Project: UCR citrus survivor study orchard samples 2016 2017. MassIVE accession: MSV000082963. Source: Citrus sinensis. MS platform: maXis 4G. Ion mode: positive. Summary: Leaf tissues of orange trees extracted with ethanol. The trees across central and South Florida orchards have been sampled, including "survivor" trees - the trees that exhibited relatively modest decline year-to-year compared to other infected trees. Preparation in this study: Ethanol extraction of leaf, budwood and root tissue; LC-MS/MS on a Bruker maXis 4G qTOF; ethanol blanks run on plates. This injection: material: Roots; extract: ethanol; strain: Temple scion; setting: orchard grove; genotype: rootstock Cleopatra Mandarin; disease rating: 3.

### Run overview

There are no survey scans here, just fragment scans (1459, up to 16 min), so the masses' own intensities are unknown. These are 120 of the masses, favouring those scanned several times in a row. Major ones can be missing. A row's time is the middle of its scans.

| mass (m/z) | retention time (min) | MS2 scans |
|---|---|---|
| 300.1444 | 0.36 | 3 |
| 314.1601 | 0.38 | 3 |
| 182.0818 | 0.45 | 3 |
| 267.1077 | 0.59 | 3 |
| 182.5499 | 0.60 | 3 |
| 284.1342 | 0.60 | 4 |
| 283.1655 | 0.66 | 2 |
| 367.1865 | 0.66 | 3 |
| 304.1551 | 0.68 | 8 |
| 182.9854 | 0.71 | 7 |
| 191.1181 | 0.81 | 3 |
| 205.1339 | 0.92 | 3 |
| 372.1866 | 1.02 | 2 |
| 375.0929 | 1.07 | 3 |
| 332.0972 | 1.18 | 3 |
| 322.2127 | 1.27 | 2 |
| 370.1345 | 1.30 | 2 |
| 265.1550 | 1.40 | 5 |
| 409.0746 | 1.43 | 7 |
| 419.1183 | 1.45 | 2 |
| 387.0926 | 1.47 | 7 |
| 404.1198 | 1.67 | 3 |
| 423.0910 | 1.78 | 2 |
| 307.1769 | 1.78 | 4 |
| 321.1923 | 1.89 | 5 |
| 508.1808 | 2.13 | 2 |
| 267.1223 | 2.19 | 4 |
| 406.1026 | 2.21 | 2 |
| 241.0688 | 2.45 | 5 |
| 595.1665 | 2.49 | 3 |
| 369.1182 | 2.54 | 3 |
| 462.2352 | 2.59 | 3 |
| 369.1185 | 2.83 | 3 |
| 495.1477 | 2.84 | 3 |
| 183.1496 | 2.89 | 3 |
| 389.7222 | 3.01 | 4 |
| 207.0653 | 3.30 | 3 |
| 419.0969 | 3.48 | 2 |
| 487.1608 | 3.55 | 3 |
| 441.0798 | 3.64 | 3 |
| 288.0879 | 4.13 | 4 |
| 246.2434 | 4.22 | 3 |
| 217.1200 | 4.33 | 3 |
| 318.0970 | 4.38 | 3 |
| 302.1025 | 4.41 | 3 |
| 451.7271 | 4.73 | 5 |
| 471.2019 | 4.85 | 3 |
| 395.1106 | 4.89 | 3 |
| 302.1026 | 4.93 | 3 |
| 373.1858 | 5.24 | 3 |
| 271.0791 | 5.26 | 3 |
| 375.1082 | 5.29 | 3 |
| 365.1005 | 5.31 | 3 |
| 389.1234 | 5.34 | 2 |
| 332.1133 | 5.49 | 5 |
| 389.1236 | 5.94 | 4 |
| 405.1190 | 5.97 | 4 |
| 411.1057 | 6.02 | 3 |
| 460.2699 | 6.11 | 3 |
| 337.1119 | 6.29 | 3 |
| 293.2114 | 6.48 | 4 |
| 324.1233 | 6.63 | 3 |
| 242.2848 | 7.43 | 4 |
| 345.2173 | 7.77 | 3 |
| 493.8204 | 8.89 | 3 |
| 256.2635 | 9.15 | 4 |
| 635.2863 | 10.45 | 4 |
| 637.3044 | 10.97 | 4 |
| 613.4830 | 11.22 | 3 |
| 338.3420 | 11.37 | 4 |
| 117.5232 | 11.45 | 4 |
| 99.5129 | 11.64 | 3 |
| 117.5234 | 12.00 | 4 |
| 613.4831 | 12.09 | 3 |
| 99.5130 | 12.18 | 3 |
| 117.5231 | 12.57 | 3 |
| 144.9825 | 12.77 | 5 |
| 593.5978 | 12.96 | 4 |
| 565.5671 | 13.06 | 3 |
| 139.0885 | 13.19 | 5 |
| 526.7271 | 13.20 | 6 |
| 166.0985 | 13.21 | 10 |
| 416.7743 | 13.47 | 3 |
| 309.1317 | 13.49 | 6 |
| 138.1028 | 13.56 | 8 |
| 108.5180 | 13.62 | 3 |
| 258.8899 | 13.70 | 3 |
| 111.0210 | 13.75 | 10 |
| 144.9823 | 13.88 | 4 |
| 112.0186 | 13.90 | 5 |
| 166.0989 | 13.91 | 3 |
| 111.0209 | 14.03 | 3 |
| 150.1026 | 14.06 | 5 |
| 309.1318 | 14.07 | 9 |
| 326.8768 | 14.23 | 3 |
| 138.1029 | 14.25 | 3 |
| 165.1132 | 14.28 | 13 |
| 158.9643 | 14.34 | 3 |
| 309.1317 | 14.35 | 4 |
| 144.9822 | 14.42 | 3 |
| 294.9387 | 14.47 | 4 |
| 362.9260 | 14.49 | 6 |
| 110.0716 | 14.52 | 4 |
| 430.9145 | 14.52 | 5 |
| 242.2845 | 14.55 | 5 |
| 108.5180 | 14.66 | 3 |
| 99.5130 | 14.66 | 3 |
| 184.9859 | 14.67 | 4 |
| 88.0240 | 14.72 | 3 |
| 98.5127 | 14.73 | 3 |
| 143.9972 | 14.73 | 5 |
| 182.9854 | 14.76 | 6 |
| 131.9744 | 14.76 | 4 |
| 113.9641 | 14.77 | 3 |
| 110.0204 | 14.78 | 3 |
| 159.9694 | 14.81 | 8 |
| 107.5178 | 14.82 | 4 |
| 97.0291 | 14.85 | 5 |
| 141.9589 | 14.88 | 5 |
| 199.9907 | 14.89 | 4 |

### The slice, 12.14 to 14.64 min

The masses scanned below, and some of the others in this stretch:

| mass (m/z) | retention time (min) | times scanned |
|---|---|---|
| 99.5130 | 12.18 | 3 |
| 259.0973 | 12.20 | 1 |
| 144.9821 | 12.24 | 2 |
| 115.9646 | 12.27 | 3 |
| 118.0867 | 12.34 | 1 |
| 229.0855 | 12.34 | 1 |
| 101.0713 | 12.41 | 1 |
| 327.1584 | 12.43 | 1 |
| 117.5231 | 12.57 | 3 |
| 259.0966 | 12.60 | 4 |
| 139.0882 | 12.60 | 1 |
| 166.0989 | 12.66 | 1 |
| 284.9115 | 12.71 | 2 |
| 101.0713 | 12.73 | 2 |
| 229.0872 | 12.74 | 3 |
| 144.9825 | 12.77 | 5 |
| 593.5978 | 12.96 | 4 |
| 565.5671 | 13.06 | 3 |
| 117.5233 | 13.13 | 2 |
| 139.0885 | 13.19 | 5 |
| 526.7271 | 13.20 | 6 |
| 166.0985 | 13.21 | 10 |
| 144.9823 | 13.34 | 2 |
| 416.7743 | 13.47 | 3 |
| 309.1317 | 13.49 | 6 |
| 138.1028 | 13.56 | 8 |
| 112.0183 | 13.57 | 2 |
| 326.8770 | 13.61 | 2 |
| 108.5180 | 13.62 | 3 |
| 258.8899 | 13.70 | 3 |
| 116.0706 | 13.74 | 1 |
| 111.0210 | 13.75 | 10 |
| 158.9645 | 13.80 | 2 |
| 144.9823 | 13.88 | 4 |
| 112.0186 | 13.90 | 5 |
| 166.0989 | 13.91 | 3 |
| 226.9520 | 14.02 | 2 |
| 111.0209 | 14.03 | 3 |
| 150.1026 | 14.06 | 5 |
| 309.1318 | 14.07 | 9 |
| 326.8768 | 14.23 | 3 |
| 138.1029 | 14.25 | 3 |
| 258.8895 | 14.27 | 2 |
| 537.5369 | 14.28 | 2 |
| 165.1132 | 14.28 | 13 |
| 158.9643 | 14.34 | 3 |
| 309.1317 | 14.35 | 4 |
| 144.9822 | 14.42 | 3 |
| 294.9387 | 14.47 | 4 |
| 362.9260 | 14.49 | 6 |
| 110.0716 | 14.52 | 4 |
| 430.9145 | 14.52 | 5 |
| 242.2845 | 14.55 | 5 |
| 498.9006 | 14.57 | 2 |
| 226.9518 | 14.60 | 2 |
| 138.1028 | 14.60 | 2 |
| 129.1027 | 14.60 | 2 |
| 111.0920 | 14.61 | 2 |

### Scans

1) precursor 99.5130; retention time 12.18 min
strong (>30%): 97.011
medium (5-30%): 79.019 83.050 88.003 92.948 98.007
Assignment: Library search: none. No formula scored well.

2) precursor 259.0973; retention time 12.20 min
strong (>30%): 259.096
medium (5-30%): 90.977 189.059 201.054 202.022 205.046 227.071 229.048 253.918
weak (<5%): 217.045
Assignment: Best ion formula, uncertain: C15H15O4+.

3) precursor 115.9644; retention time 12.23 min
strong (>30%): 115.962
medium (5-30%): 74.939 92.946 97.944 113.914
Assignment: Likely inorganic or metal-containing ion. A better scan would help confirm this. Confidence 0.78.

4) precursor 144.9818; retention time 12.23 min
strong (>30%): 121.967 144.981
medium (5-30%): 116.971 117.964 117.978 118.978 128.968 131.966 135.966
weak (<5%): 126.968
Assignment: Best ion formula, uncertain: C2H7ClO3P+. A better scan would help confirm this.

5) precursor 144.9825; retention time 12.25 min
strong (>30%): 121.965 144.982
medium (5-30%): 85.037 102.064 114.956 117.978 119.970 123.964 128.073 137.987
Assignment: Likely inorganic or metal-containing ion. Confidence 0.80.

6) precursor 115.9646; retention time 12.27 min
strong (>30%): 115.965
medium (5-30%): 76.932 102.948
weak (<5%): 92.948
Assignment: Likely inorganic or metal-containing ion. Confidence 0.80.

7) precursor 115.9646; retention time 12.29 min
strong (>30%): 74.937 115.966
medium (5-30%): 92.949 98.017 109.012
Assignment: Likely inorganic or metal-containing ion. A better scan would help confirm this. Confidence 0.68.

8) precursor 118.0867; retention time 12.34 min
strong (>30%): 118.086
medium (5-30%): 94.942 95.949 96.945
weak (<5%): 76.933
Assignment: Best ion formula, uncertain: C5H12NO2+.

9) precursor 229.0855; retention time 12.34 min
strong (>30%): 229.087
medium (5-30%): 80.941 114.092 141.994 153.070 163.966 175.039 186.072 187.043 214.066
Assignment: Likely formula C14H12O3 ([M+H]+, ion C14H13O3+).

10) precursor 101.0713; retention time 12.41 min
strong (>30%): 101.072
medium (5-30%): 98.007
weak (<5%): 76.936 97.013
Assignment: Best ion formula, uncertain: C4H9N2O+.

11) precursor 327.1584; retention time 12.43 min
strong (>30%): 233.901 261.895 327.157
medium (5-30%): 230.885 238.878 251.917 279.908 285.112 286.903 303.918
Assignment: Best ion formula, uncertain: C20H23O4+. Much of the strong signal is not assigned to this ion.

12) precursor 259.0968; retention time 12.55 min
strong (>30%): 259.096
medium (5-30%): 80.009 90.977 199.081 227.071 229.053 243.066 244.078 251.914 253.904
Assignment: Best ion formula, uncertain: C15H15O4+.

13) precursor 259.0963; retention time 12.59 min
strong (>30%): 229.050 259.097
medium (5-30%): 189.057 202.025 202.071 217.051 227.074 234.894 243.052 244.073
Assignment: The ion is C15H15O4+. Confidence 0.97.
Assigned peaks:
  259.097 = precursor
  229.050 = C13H9O4+ (loss of C2H6)
  217.051 = C12H9O4+ (loss of C3H6)
  189.057 = C11H9O3+ (loss of C4H6O)

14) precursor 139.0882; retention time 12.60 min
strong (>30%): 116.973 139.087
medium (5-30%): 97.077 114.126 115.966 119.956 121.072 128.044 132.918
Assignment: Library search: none. No formula scored well. Mass differences fit C2H2O to 97.077. Fragments with one fitting formula: 97.077 C5H9N2+.

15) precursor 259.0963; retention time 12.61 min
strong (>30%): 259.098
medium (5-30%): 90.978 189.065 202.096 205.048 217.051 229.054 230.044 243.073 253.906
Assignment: The ion is C15H15O4+.

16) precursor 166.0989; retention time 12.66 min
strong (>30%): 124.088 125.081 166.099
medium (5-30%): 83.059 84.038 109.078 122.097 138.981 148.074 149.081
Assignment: Best ion formula, uncertain: C8H12N3O+. A better scan would help confirm this.

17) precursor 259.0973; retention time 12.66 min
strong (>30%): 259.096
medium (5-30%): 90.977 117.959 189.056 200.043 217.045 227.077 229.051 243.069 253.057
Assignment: Best ion formula, uncertain: C15H15O4+.

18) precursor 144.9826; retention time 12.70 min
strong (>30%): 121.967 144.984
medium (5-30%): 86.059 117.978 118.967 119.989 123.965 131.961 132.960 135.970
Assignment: Likely inorganic or metal-containing ion. Confidence 0.80.

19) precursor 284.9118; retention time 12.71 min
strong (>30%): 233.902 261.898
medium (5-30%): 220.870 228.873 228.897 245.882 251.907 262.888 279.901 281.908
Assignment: Likely inorganic or metal-containing ion. A better scan would help confirm this. Confidence 0.62.

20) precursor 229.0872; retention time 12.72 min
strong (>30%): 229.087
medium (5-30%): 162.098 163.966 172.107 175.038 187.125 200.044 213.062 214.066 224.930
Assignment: The ion is C14H13O3+. A better scan would help confirm this.

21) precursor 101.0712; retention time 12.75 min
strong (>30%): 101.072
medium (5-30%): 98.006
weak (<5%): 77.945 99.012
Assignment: Best ion formula, uncertain: C4H9N2O+. A better scan would help confirm this.

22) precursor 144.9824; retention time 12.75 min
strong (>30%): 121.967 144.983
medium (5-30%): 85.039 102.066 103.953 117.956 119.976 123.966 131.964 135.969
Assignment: Likely inorganic or metal-containing ion. Confidence 0.80.

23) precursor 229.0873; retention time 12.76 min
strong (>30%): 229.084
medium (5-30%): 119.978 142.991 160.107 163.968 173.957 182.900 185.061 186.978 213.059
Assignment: The ion is C14H13O3+. A better scan would help confirm this.

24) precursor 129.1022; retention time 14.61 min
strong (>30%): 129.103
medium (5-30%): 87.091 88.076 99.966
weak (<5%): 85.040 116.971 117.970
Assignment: The ion is C6H13N2O+. Confidence 0.99.
Assigned peaks:
  129.103 = precursor
  88.076 = C4H10NO+ (loss of C2H3N)
  87.091 = C4H11N2+ (loss of C2H2O)
  85.040 = C3H5N2O+ (loss of C3H8)

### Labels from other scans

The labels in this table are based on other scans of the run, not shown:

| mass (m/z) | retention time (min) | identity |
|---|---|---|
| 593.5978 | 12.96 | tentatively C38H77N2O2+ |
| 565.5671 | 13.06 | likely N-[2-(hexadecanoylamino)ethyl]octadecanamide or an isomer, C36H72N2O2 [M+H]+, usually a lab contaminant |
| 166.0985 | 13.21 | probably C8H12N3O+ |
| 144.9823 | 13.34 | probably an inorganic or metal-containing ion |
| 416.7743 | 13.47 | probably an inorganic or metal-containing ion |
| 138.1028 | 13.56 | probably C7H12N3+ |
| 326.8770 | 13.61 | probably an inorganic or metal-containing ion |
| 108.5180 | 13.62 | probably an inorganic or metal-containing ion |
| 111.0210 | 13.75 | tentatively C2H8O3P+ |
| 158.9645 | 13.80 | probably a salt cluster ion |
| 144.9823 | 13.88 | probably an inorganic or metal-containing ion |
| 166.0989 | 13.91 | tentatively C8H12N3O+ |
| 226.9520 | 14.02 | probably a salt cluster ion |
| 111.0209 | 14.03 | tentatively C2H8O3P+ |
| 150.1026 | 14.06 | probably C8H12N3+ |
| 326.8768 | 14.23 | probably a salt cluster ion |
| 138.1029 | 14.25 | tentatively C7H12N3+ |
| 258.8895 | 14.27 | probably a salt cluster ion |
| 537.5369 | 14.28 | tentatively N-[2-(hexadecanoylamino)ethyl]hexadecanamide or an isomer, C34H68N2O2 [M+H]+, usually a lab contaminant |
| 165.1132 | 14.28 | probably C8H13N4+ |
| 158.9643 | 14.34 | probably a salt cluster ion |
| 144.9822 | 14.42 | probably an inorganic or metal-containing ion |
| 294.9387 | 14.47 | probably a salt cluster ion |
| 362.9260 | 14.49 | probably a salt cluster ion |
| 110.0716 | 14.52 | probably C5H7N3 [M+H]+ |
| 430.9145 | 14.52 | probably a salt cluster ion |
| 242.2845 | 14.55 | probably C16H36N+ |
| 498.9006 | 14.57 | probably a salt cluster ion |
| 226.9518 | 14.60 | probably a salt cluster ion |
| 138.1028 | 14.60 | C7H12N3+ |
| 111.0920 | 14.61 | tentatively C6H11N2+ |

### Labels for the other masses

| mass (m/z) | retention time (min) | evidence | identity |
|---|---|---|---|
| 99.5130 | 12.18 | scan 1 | not assigned |
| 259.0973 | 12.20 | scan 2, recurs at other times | tentatively C15H15O4+ (perhaps background, or a peak's tail) |
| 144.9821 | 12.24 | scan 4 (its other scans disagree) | tentatively C2H7ClO3P+ |
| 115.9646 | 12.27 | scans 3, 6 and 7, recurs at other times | probably an inorganic or metal-containing ion (perhaps background, or a peak's tail) |
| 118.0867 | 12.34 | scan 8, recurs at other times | tentatively C5H12NO2+ (perhaps background, or a peak's tail) |
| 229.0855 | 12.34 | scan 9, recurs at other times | probably C14H12O3 [M+H]+ (perhaps background, or a peak's tail) |
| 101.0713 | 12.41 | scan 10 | tentatively C4H9N2O+ |
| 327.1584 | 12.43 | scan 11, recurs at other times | tentatively C20H23O4+ (the spectrum may be mixed) (perhaps background, or a peak's tail) |
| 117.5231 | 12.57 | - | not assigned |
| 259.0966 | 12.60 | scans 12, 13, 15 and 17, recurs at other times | tentatively C15H15O4+ (perhaps background, or a peak's tail) |
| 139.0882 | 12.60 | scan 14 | not assigned |
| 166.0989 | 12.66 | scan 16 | tentatively C8H12N3O+ |
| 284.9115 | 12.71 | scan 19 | probably an inorganic or metal-containing ion |
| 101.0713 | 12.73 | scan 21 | tentatively C4H9N2O+ |
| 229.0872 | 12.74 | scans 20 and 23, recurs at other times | probably C14H13O3+ (perhaps background, or a peak's tail) |
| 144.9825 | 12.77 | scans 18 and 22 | probably an inorganic or metal-containing ion |
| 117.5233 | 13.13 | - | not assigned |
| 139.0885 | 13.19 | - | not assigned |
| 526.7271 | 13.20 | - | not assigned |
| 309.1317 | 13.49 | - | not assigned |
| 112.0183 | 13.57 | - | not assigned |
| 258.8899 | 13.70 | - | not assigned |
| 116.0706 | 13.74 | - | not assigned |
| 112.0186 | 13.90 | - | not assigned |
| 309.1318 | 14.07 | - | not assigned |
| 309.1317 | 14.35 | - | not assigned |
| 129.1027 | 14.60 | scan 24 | C6H13N2O+ |